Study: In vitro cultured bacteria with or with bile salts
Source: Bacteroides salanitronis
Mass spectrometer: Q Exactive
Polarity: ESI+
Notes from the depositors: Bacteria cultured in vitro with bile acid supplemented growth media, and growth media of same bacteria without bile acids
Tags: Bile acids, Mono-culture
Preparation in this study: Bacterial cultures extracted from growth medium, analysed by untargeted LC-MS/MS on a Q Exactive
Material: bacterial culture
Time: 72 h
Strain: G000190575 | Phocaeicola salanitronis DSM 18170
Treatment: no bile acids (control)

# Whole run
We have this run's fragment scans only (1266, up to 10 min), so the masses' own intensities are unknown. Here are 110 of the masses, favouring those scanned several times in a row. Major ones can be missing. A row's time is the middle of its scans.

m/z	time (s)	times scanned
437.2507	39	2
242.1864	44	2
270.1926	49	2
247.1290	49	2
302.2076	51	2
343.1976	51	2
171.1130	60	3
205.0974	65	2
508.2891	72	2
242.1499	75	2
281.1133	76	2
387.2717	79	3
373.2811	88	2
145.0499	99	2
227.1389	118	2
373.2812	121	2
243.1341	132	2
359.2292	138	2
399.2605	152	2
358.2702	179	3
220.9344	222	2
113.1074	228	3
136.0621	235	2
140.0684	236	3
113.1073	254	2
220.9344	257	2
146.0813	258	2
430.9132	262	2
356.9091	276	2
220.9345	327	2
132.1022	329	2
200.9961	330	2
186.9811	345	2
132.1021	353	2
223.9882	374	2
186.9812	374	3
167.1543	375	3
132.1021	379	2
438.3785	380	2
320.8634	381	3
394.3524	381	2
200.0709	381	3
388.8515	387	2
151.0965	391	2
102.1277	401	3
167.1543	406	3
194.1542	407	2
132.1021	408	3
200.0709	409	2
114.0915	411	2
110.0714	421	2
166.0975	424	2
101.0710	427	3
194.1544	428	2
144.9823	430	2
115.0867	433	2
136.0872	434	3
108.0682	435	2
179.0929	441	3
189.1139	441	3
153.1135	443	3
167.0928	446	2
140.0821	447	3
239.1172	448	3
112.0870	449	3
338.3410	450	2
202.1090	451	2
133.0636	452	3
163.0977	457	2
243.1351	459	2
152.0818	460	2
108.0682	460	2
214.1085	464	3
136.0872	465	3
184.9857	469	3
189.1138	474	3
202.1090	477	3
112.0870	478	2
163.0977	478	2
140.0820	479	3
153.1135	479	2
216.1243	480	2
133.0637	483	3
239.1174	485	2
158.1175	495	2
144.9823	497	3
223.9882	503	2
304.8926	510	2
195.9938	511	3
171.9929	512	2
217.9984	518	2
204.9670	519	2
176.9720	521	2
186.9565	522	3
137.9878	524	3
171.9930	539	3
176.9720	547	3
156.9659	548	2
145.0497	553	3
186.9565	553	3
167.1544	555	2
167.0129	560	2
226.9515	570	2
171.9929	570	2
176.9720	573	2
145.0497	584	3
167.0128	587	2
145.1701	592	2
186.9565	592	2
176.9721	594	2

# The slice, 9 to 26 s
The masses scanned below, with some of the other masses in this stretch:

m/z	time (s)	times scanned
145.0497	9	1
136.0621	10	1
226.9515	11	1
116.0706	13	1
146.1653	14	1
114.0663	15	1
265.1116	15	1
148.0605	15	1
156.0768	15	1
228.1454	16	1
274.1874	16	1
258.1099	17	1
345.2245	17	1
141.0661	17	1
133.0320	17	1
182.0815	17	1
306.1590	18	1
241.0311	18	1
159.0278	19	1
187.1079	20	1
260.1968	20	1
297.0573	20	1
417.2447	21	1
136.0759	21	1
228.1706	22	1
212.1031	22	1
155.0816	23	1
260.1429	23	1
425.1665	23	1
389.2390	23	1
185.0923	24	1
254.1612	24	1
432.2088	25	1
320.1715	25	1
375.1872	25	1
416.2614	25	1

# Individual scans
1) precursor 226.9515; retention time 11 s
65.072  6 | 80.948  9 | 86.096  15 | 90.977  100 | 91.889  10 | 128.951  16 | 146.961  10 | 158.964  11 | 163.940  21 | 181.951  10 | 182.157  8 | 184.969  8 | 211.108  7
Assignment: Reads as salt cluster ion. Confidence 0.80.

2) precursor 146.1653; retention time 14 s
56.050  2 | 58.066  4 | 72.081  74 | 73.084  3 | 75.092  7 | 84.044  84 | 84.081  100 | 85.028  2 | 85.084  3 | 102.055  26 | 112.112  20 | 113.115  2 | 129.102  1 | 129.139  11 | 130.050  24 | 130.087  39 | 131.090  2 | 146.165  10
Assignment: Ion formula C7H20N3+; adduct and structure open. Some main peaks are unassigned, so the spectrum may be mixed.

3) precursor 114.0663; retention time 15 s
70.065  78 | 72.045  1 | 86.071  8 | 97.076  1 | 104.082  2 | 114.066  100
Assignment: Ion formula C4H8N3O+; adduct and structure open.

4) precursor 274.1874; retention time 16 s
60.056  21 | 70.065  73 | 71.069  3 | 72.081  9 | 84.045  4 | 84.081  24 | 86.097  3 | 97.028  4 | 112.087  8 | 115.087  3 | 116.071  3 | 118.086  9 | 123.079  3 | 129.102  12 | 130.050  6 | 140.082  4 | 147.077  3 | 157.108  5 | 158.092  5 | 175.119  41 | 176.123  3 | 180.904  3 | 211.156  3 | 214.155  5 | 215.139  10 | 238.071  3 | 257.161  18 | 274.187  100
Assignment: Ion C11H24N5O3+, likely [M+H]+ of C11H23N5O3; structure open. Confidence 0.99. Likely class: Carboxylic acids and derivatives.
Peak formulas, by exact mass: 274.187 = C11H24N5O3+ (precursor) | 257.161 = C11H21N4O3+ (loss of NH3) | 215.139 = C10H19N2O3+ (loss of CH5N3) | 214.155 = C10H20N3O2+ (loss of CH4N2O) | 175.119 = C6H15N4O2+ (loss of C5H9NO) | 158.092 = C6H12N3O2+ | 157.108 = C6H13N4O+ | 140.082 = C6H10N3O+ | 130.050 = C5H8NO3+ | 129.102 = C6H13N2O+ | 118.086 = C5H12NO2+ | 116.071 = C5H10NO2+ | 115.087 = C5H11N2O+ | 112.087 = C5H10N3+ | 97.028 = C5H5O2+ | 86.097 = C5H12N+ | 84.081 = C5H10N+ | 84.045 = C4H6NO+ | 72.081 = C4H10N+ | 70.065 = C4H8N+
Candidates for C11H23N5O3 [M+H]+, with the chance of each: Arg-Val, CC(C)C(NC(=O)C(N)CCCNC(=N)N)C(=O)O (0.07) | Valylarginine, CC(C)C(N)C(=O)NC(CCCNC(=N)N)C(=O)O (0.04) | none of these (0.89)

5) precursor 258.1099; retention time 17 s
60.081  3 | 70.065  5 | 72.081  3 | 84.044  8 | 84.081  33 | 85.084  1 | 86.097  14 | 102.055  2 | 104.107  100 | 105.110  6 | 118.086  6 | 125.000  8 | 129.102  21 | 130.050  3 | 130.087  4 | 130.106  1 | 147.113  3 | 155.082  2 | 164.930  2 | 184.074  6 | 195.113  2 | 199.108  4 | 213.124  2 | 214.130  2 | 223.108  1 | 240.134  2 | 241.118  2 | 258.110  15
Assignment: Ion formula C8H21NO6P+; adduct and structure open. Confidence 0.99.
Peak formulas, by exact mass: 258.110 = C8H21NO6P+ (precursor) | 184.074 = C5H15NO4P+ (loss of C3H6O2) | 125.000 = C2H6O4P+ | 118.086 = C5H12NO2+ | 104.107 = C5H14NO+ | 86.097 = C5H12N+ | 84.081 = C5H10N+ | 84.044 = C4H6NO+ | 70.065 = C4H8N+

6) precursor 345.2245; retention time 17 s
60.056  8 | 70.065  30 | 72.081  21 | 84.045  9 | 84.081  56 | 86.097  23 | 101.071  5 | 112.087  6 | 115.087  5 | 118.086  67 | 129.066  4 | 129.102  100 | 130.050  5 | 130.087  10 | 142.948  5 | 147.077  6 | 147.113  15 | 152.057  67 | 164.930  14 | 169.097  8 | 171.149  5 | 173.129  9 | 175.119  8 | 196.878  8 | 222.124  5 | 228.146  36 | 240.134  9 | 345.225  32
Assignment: Ion C14H29N6O4+, likely [M+H]+ of C14H28N6O4; structure open. This scan alone may not settle the call. Confidence 0.83.
Peak formulas, by exact mass: 345.225 = C14H29N6O4+ (precursor) | 240.134 = C11H18N3O3+ | 228.146 = C9H18N5O2+ | 222.124 = C11H16N3O2+ | 175.119 = C6H15N4O2+ | 173.129 = C8H17N2O2+ | 171.149 = C9H19N2O+ | 169.097 = C8H13N2O2+ | 152.057 = C5H6N5O+ | 147.113 = C6H15N2O2+ | 147.077 = C5H11N2O3+ | 130.087 = C6H12NO2+ | 130.050 = C5H8NO3+ | 129.102 = C6H13N2O+ | 118.086 = C5H12NO2+ | 115.087 = C5H11N2O+ | 112.087 = C5H10N3+ | 101.071 = C4H9N2O+ | 86.097 = C5H12N+ | 84.081 = C5H10N+ | 84.045 = C4H6NO+ | 72.081 = C4H10N+ | 70.065 = C4H8N+

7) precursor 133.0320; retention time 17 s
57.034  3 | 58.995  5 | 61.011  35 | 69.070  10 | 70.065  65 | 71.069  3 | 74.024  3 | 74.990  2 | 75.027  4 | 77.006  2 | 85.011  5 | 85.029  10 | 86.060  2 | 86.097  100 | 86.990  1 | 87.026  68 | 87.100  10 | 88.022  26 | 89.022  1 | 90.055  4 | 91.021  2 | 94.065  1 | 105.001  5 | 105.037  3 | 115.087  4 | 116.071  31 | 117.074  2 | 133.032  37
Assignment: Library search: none. No formula scored well. Neutral losses: CH2O2 to 87.026. Fragments with one fitting formula: 85.029 C4H5O2+, 69.070 C5H9+.

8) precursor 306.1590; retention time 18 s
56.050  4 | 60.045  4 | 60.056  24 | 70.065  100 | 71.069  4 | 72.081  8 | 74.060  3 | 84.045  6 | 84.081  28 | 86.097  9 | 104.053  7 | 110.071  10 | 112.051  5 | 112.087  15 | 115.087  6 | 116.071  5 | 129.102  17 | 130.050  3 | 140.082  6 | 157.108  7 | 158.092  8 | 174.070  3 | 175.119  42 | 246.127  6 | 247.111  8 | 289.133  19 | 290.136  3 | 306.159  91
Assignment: Ion C11H24N5O3S+, likely [M+H]+ of C11H23N5O3S; structure open. Confidence 0.73. Likely class: Carboxylic acids and derivatives.
Peak formulas, by exact mass: 306.159 = C11H24N5O3S+ (precursor) | 289.133 = C11H21N4O3S+ (loss of NH3) | 247.111 = C10H19N2O3S+ (loss of CH5N3) | 246.127 = C10H20N3O2S+ (loss of CH4N2O) | 175.119 = C6H15N4O2+ | 158.092 = C6H12N3O2+ | 157.108 = C6H13N4O+ | 140.082 = C6H10N3O+ | 129.102 = C6H13N2O+ | 116.071 = C5H10NO2+ | 115.087 = C5H11N2O+ | 112.087 = C5H10N3+ | 112.051 = C4H6N3O+ | 110.071 = C5H8N3+ | 104.053 = C4H10NS+ | 86.097 = C5H12N+ | 84.081 = C5H10N+ | 84.045 = C4H6NO+ | 72.081 = C4H10N+ | 70.065 = C4H8N+
Candidates for C11H23N5O3S [M+H]+, with the chance of each: Arginylmethionine, CSCCC(NC(=O)C(N)CCCNC(=N)N)C(=O)O (0.41) | methionylarginine, CSCCC(N)C(=O)NC(CCCNC(=N)N)C(=O)O (0.05) | none of these (0.54)

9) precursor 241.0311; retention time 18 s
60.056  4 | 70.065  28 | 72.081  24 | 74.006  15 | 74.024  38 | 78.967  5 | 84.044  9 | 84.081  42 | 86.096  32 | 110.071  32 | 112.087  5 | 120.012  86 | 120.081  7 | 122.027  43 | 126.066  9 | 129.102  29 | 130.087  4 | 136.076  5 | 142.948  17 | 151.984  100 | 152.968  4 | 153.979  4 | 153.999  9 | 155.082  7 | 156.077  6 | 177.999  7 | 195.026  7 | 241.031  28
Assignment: Likely Cystine, NC(CSSCC(N)C(=O)O)C(=O)O (C6H12N2O4S2, [M+H]+). Confidence 0.71.
Peak formulas, by exact mass: 241.031 = C6H13N2O4S2+ (precursor) | 195.026 = C5H11N2O2S2+ (loss of CH2O2) | 177.999 = C5H8NO2S2+ (loss of CH5NO2) | 153.999 = C3H8NO2S2+ (loss of C3H5NO2) | 151.984 = C3H6NO2S2+ (loss of C3H7NO2) | 130.087 = C6H12NO2+ | 129.102 = C6H13N2O+ | 122.027 = C3H8NO2S+ | 120.012 = C3H6NO2S+ | 86.096 = C5H12N+ | 84.081 = C5H10N+ | 84.044 = C4H6NO+ | 78.967 = CH3S2+ | 74.024 = C2H4NO2+ | 74.006 = C2H4NS+ | 72.081 = C4H10N+ | 70.065 = C4H8N+
Candidates for C6H12N2O4S2 [M+H]+, with the chance of each: Cystine, NC(CSSCC(N)C(=O)O)C(=O)O (0.71) | NC(CSSCC(N)C(=O)O)OC=O (0.04) | none of these (0.25)

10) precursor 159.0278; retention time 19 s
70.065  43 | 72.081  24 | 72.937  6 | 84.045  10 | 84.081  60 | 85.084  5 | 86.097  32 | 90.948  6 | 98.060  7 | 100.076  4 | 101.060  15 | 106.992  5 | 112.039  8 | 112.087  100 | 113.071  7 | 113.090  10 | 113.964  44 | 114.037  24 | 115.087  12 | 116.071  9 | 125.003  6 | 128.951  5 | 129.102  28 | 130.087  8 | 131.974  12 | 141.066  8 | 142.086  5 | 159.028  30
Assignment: Ion formula C5H4N4NaO+; adduct and structure open. This ion alone may not settle the call. Some main peaks are unassigned, so the spectrum may be mixed.

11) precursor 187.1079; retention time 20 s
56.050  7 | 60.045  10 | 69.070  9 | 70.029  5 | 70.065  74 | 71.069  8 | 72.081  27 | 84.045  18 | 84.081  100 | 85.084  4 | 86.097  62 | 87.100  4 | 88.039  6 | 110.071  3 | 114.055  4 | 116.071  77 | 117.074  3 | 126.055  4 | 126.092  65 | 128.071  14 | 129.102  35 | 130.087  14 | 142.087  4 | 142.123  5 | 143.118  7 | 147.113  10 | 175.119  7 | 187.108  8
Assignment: [M+H]+ of C8H14N2O3; a weak lead is Alanyl-proline, CC(N)C(=O)N1CCCC1C(=O)O or something close to it. Confidence 0.70.
Peak formulas, by exact mass: 187.108 = C8H15N2O3+ (precursor) | 143.118 = C7H15N2O+ (loss of CO2) | 130.087 = C6H12NO2+ (loss of C2H3NO) | 129.102 = C6H13N2O+ (loss of C2H2O2) | 128.071 = C6H10NO2+ (loss of C2H5NO) | 126.092 = C7H12NO+ (loss of CH3NO2) | 116.071 = C5H10NO2+ (loss of C3H5NO) | 114.055 = C5H8NO2+ (loss of C3H7NO) | 88.039 = C3H6NO2+ (loss of C5H9NO) | 86.097 = C5H12N+ | 84.081 = C5H10N+ | 84.045 = C4H6NO+ | 72.081 = C4H10N+ | 70.065 = C4H8N+ | 70.029 = C3H4NO+ | 69.070 = C5H9+ | 60.045 = C2H6NO+ | 56.050 = C3H6N+

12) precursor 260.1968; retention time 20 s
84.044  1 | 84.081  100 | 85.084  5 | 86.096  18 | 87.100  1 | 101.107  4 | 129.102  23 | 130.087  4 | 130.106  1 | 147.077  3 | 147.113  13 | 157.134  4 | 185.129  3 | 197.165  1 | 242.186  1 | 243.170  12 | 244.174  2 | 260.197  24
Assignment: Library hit: H-Lys-Leu-OH; C12H25N3O3; [M+H]+; C(=O)(NC(CC(C)C)C(=O)O)C(N)CCCCN. Ambiguous: Lysyl-Isoleucine (CCC(C)C(NC(=O)C(N)CCCCN)C(=O)O) fits too.
Peak formulas, by exact mass: 260.197 = C12H26N3O3+ (precursor) | 243.170 = C12H23N2O3+ (loss of NH3) | 242.186 = C12H24N3O2+ (loss of H2O) | 197.165 = C11H21N2O+ (loss of CH5NO2) | 147.113 = C6H15N2O2+ | 147.077 = C5H11N2O3+ | 130.087 = C6H12NO2+ | 129.102 = C6H13N2O+ | 101.107 = C5H13N2+ | 86.096 = C5H12N+ | 84.081 = C5H10N+

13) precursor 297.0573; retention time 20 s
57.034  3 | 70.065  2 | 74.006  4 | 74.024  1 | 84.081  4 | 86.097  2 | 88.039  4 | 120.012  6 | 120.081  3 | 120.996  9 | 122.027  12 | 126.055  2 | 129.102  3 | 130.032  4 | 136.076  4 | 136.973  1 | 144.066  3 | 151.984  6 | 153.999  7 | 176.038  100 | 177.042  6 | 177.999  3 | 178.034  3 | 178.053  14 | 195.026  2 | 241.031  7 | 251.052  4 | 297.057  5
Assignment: Ion C9H17N2O5S2+, likely [M+H]+ of C9H16N2O5S2; structure open. Confidence 0.90. Likely class: Carboxylic acids and derivatives.
Peak formulas, by exact mass: 297.057 = C9H17N2O5S2+ (precursor) | 241.031 = C6H13N2O4S2+ (loss of C3H4O) | 178.053 = C6H12NO3S+ | 176.038 = C6H10NO3S+ | 153.999 = C3H8NO2S2+ | 151.984 = C3H6NO2S2+ | 136.076 = C8H10NO+ | 130.032 = C5H8NOS+ | 122.027 = C3H8NO2S+ | 120.996 = C3H5O3S+ | 120.012 = C3H6NO2S+ | 88.039 = C3H6NO2+
Candidates for C9H16N2O5S2 [M+H]+, with the chance of each: CC(=O)COC(=O)C(N)CSSCC(N)C(=O)O (0.14) | CC(=O)CNC(CSSCC(N)C(=O)O)C(=O)O (0.08) | COC(=O)C(CSSCC(N)C(=O)O)NC(C)=O (0.03) | none of these (0.75)

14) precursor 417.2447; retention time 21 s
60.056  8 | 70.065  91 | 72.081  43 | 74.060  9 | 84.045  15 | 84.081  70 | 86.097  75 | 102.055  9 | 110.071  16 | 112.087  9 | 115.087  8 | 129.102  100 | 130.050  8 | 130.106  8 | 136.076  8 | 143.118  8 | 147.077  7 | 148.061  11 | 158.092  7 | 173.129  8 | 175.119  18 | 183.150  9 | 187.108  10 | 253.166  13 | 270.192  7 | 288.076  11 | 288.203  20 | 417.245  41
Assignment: [M+H]+ of C17H32N6O6; a weak lead is Ile-Arg-Glu, CCC(C)C(N)C(=O)NC(CCCN=C(N)N)C(=O)NC(CCC(=O)O)C(=O)O or something close to it. Confidence 0.51.
Peak formulas, by exact mass: 417.245 = C17H33N6O6+ (precursor) | 288.203 = C12H26N5O3+ | 270.192 = C12H24N5O2+ | 187.108 = C8H15N2O3+ | 183.150 = C10H19N2O+ | 175.119 = C6H15N4O2+ | 173.129 = C8H17N2O2+ | 158.092 = C6H12N3O2+ | 148.061 = C5H10NO4+ | 147.077 = C5H11N2O3+ | 143.118 = C7H15N2O+ | 136.076 = C8H10NO+ | 130.050 = C5H8NO3+ | 129.102 = C6H13N2O+ | 115.087 = C5H11N2O+ | 112.087 = C5H10N3+ | 110.071 = C5H8N3+ | 102.055 = C4H8NO2+ | 86.097 = C5H12N+ | 84.081 = C5H10N+ | 84.045 = C4H6NO+ | 74.060 = C3H8NO+ | 72.081 = C4H10N+ | 70.065 = C4H8N+

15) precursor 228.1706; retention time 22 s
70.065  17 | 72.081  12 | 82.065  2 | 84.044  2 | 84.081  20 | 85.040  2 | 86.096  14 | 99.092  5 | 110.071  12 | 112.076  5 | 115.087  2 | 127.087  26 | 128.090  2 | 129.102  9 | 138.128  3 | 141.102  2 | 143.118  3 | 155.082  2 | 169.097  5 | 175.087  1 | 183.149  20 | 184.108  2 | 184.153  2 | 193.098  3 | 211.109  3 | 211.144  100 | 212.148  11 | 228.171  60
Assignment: Ion C11H22N3O2+, likely [M+H]+ of C11H21N3O2; structure open. Confidence 0.88.
Peak formulas, by exact mass: 228.171 = C11H22N3O2+ (precursor) | 211.144 = C11H19N2O2+ (loss of NH3) | 183.149 = C10H19N2O+ (loss of CH3NO) | 169.097 = C8H13N2O2+ (loss of C3H9N) | 129.102 = C6H13N2O+ (loss of C5H9NO) | 127.087 = C6H11N2O+ | 112.076 = C6H10NO+ | 110.071 = C5H8N3+ | 99.092 = C5H11N2+ | 86.096 = C5H12N+ | 84.081 = C5H10N+ | 72.081 = C4H10N+ | 70.065 = C4H8N+
Candidates for C11H21N3O2 [M+H]+, with the chance of each: 3-(4-aminobutyl)-6-propan-2-ylpiperazine-2,5-dione, CC(C)C1NC(=O)C(CCCCN)NC1=O (in silico) (0.18) | none of these (0.82)

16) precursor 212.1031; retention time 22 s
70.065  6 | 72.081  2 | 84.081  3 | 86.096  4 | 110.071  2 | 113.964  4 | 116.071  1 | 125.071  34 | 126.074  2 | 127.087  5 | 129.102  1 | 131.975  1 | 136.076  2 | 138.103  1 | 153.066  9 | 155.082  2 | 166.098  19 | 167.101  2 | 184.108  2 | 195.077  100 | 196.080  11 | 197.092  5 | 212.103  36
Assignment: Ion C9H14N3O3+, likely [M+H]+ of C9H13N3O3; structure open. Confidence 0.91. Likely class: Carboxylic acids and derivatives.
Peak formulas, by exact mass: 212.103 = C9H14N3O3+ (precursor) | 195.077 = C9H11N2O3+ (loss of NH3) | 166.098 = C8H12N3O+ (loss of CH2O2) | 153.066 = C7H9N2O2+ (loss of C2H5NO) | 127.087 = C6H11N2O+ (loss of C3H3NO2) | 125.071 = C6H9N2O+ (loss of C3H5NO2) | 86.096 = C5H12N+ | 70.065 = C4H8N+
Candidates for C9H13N3O3 [M+H]+, with the chance of each: NC(=O)CC1NC(=O)C2CCCN2C1=O (in silico) (0.21) | none of these (0.79)

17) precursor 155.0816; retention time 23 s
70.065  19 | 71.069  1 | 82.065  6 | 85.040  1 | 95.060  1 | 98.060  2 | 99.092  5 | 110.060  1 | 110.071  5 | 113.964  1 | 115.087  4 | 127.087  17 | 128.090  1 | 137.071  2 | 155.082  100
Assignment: [M+H]+ of C7H10N2O2; probably Cyclo-prolylglycine, O=C1NCC(=O)N2CCCC12 or a near isomer. Confidence 0.86.
Peak formulas, by exact mass: 155.082 = C7H11N2O2+ (precursor) | 137.071 = C7H9N2O+ (loss of H2O) | 127.087 = C6H11N2O+ (loss of CO) | 110.060 = C6H8NO+ (loss of CH3NO) | 99.092 = C5H11N2+ (loss of C2O2) | 98.060 = C5H8NO+ (loss of C2H3NO) | 82.065 = C5H8N+ (loss of C2H3NO2) | 70.065 = C4H8N+ (loss of C3H3NO2)

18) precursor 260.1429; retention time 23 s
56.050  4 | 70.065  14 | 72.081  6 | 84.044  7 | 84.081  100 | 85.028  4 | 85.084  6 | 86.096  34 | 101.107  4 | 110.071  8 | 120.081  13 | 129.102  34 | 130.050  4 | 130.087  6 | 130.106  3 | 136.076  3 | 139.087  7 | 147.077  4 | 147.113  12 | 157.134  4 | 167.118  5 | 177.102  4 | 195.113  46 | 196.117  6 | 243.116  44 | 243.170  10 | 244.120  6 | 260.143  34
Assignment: Ion C11H22N3O2S+, likely [M+H]+ of C11H21N3O2S; structure open. Confidence 0.76.
Peak formulas, by exact mass: 260.143 = C11H22N3O2S+ (precursor) | 243.116 = C11H19N2O2S+ (loss of NH3) | 195.113 = C10H15N2O2+ | 177.102 = C10H13N2O+ | 167.118 = C9H15N2O+ (loss of C2H7NOS) | 147.113 = C6H15N2O2+ | 139.087 = C7H11N2O+ | 130.087 = C6H12NO2+ | 129.102 = C6H13N2O+ | 120.081 = C8H10N+ | 110.071 = C5H8N3+ | 86.096 = C5H12N+ | 84.081 = C5H10N+ | 84.044 = C4H6NO+ | 72.081 = C4H10N+ | 70.065 = C4H8N+
Candidates for C11H21N3O2S [M+H]+, with the chance of each: CSCCC1NC(=O)C(CCCCN)NC1=O (in silico) (0.10) | none of these (0.90)

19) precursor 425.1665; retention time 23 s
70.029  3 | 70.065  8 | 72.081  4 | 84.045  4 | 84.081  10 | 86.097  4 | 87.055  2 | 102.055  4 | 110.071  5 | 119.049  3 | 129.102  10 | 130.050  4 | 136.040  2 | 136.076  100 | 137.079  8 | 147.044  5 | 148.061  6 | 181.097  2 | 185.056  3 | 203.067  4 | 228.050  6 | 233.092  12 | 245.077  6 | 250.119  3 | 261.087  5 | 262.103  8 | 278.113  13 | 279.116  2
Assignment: [M+H]+ of C18H24N4O8; a weak lead is Tyr-Asn-Glu, NC(=O)CC(NC(=O)C(N)Cc1ccc(O)cc1)C(=O)NC(CCC(=O)O)C(=O)O or something close to it. Confidence 0.59. Likely class: Polypeptides.
Peak formulas, by exact mass: 278.113 = C13H16N3O4+ | 262.103 = C9H16N3O6+ | 261.087 = C13H13N2O4+ | 245.077 = C9H13N2O6+ | 233.092 = C12H13N2O3+ | 228.050 = C9H10NO6+ | 148.061 = C5H10NO4+ | 147.044 = C9H7O2+ | 136.076 = C8H10NO+ | 129.102 = C6H13N2O+ | 110.071 = C5H8N3+ | 86.097 = C5H12N+ | 84.081 = C5H10N+ | 84.045 = C4H6NO+ | 72.081 = C4H10N+ | 70.065 = C4H8N+

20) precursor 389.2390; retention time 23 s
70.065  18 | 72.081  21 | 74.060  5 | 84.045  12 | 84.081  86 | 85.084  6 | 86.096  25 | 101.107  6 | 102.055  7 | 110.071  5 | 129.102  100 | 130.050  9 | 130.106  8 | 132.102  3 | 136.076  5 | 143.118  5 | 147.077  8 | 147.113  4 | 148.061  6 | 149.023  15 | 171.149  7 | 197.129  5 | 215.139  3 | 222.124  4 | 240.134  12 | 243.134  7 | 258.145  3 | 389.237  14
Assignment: Ion C17H33N4O6+, likely [M+H]+ of C17H32N4O6; structure open. Confidence 0.99.
Peak formulas, by exact mass: 389.237 = C17H33N4O6+ (precursor) | 243.134 = C11H19N2O4+ | 240.134 = C11H18N3O3+ | 197.129 = C10H17N2O2+ | 171.149 = C9H19N2O+ | 149.023 = C8H5O3+ | 148.061 = C5H10NO4+ | 147.113 = C6H15N2O2+ | 147.077 = C5H11N2O3+ | 143.118 = C7H15N2O+ | 136.076 = C8H10NO+ | 130.050 = C5H8NO3+ | 129.102 = C6H13N2O+ | 110.071 = C5H8N3+ | 102.055 = C4H8NO2+ | 101.107 = C5H13N2+ | 86.096 = C5H12N+ | 84.081 = C5H10N+ | 84.045 = C4H6NO+ | 74.060 = C3H8NO+ | 72.081 = C4H10N+ | 70.065 = C4H8N+
Candidates for C17H32N4O6 [M+H]+, with the chance of each: Lys-Glu-Ile, CCC(C)C(NC(=O)C(CCC(=O)O)NC(=O)C(N)CCCCN)C(=O)O (0.08) | Lys-Glu-Leu, CC(C)CC(NC(=O)C(CCC(=O)O)NC(=O)C(N)CCCCN)C(=O)O (0.08) | none of these (0.84)

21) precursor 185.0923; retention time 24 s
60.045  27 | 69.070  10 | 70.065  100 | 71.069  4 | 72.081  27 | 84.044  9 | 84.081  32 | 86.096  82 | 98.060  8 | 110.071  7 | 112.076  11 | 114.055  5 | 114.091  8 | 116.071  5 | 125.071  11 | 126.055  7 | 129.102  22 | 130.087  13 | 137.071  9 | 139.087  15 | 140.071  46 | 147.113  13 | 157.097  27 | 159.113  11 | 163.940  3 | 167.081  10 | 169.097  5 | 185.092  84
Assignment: Ion formula C8H13N2O3+; adduct and structure open. Possibly formed in the source. Confidence 0.98.
Peak formulas, by exact mass: 185.092 = C8H13N2O3+ (precursor) | 167.081 = C8H11N2O2+ (loss of H2O) | 157.097 = C7H13N2O2+ (loss of CO) | 140.071 = C7H10NO2+ (loss of CH3NO) | 139.087 = C7H11N2O+ (loss of CH2O2) | 137.071 = C7H9N2O+ (loss of CH4O2) | 130.087 = C6H12NO2+ (loss of C2HNO) | 129.102 = C6H13N2O+ (loss of C2O2) | 126.055 = C6H8NO2+ (loss of C2H5NO) | 125.071 = C6H9N2O+ (loss of C2H4O2) | 116.071 = C5H10NO2+ (loss of C3H3NO) | 114.091 = C6H12NO+ (loss of C2HNO2) | 114.055 = C5H8NO2+ (loss of C3H5NO) | 112.076 = C6H10NO+ (loss of C2H3NO2) | 98.060 = C5H8NO+ (loss of C3H5NO2) | 86.096 = C5H12N+ (loss of C3HNO3) | 84.081 = C5H10N+ | 84.044 = C4H6NO+ | 72.081 = C4H10N+ | 70.065 = C4H8N+ | 69.070 = C5H9+ | 60.045 = C2H6NO+

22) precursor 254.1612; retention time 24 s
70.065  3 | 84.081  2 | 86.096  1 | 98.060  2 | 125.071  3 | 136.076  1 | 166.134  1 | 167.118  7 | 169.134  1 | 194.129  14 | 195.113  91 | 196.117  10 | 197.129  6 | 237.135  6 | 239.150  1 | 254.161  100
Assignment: [M+H]+ of C11H19N5O2; a weak lead is Verpacamide A, NC(N)=NCCCC1NC(=O)C2CCCN2C1=O or something close to it. Confidence 0.59. Likely class: Carboxylic acids and derivatives.
Peak formulas, by exact mass: 254.161 = C11H20N5O2+ (precursor) | 237.135 = C11H17N4O2+ (loss of NH3) | 197.129 = C10H17N2O2+ (loss of CH3N3) | 195.113 = C10H15N2O2+ (loss of CH5N3) | 194.129 = C10H16N3O+ (loss of CH4N2O) | 167.118 = C9H15N2O+ (loss of C2H5N3O)

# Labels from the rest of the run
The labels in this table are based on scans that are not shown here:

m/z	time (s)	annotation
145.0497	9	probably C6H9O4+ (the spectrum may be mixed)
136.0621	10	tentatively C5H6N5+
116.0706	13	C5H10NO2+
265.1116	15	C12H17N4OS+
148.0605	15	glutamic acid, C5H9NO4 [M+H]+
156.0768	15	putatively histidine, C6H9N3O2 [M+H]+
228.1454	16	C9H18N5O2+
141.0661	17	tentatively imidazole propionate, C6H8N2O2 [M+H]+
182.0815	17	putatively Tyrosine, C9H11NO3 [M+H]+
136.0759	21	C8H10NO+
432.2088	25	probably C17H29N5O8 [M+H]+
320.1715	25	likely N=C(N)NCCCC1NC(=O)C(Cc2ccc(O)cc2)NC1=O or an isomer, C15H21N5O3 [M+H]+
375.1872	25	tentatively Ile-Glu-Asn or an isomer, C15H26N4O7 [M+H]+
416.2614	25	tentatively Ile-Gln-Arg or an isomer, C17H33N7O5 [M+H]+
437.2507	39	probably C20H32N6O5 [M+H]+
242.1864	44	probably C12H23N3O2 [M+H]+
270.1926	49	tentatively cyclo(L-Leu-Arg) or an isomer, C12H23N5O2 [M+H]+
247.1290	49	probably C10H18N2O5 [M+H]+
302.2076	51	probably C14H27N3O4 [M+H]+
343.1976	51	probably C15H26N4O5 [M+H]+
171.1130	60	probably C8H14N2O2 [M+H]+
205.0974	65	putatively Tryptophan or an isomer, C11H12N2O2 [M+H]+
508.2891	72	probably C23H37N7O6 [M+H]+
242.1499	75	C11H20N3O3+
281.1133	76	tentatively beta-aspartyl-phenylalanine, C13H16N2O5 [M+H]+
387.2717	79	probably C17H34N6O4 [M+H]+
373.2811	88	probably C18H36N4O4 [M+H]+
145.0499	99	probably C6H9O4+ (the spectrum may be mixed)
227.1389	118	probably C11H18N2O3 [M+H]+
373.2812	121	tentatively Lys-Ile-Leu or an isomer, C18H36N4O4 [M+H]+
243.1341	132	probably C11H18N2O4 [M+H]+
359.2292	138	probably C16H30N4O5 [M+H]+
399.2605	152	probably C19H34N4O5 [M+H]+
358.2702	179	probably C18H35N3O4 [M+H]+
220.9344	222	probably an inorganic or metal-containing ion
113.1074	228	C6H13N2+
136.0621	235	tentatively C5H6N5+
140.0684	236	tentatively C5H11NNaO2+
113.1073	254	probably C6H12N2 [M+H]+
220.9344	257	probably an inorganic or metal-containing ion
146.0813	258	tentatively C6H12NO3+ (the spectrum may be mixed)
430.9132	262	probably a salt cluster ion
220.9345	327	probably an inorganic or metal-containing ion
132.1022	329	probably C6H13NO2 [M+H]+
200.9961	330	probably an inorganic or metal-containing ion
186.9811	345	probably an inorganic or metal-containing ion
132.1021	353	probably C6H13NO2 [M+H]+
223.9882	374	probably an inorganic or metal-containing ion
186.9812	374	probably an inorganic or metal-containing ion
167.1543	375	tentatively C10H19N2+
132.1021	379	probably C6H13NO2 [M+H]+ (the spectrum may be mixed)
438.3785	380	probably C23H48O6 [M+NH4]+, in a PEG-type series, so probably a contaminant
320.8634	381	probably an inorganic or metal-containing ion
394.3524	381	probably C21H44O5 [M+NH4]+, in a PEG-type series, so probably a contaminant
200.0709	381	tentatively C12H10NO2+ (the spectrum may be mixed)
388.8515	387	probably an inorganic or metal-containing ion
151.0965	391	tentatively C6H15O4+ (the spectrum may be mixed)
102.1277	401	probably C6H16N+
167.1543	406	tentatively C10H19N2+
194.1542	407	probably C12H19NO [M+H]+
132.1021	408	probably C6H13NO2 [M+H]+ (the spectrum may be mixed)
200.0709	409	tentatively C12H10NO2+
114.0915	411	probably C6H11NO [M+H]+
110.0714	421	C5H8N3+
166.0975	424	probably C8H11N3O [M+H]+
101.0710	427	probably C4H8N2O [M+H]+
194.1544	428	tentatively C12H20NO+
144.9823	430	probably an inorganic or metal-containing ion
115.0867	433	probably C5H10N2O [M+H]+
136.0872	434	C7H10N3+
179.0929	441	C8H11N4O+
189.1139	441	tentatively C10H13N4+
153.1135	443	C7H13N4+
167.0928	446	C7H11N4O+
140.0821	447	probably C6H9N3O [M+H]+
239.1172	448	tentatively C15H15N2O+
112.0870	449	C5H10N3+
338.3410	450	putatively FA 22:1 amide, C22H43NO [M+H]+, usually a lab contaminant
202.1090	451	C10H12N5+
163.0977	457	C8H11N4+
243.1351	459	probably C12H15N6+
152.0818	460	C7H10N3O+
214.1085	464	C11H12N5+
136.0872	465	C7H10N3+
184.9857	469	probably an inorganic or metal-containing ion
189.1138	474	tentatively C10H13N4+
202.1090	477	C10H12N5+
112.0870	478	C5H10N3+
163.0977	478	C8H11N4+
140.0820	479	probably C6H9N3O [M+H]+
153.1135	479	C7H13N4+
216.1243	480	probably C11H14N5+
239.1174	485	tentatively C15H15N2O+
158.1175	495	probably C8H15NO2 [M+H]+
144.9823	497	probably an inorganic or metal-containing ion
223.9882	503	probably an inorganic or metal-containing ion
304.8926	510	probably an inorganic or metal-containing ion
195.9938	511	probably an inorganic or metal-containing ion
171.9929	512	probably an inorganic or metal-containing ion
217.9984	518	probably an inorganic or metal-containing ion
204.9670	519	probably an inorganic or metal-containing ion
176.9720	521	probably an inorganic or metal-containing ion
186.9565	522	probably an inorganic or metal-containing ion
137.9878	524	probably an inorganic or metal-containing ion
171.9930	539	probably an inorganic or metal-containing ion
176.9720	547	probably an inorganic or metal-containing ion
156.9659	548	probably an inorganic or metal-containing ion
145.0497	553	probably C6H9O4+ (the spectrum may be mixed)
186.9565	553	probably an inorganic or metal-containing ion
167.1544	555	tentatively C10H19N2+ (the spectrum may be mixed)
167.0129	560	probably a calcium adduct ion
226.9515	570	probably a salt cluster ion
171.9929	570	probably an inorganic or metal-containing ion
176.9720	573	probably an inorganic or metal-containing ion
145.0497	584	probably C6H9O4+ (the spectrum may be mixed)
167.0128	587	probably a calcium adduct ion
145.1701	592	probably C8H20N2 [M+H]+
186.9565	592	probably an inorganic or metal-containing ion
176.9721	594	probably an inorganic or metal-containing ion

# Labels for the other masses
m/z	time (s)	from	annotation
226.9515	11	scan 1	probably a salt cluster ion
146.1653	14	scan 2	probably C7H20N3+ (the spectrum may be mixed)
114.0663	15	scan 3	probably C4H8N3O+
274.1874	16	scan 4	probably C11H23N5O3 [M+H]+
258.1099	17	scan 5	C8H21NO6P+
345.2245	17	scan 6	probably C14H28N6O4 [M+H]+
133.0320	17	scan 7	unknown
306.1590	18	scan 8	probably C11H23N5O3S [M+H]+
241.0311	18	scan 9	likely Cystine, C6H12N2O4S2 [M+H]+
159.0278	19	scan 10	probably C5H4N4NaO+ (the spectrum may be mixed)
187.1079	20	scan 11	tentatively Alanyl-proline or an isomer, C8H14N2O3 [M+H]+
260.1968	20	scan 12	putatively H-Lys-Leu-OH or an isomer, C12H25N3O3 [M+H]+
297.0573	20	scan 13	probably C9H16N2O5S2 [M+H]+
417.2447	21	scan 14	tentatively Ile-Arg-Glu or an isomer, C17H32N6O6 [M+H]+
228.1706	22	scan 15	probably C11H21N3O2 [M+H]+
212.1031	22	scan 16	probably C9H13N3O3 [M+H]+
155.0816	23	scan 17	likely Cyclo-prolylglycine or an isomer, C7H10N2O2 [M+H]+
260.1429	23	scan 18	probably C11H21N3O2S [M+H]+
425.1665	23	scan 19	tentatively Tyr-Asn-Glu or an isomer, C18H24N4O8 [M+H]+
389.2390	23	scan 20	probably C17H32N4O6 [M+H]+
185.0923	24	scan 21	C8H13N2O3+
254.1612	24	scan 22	tentatively Verpacamide A or an isomer, C11H19N5O2 [M+H]+
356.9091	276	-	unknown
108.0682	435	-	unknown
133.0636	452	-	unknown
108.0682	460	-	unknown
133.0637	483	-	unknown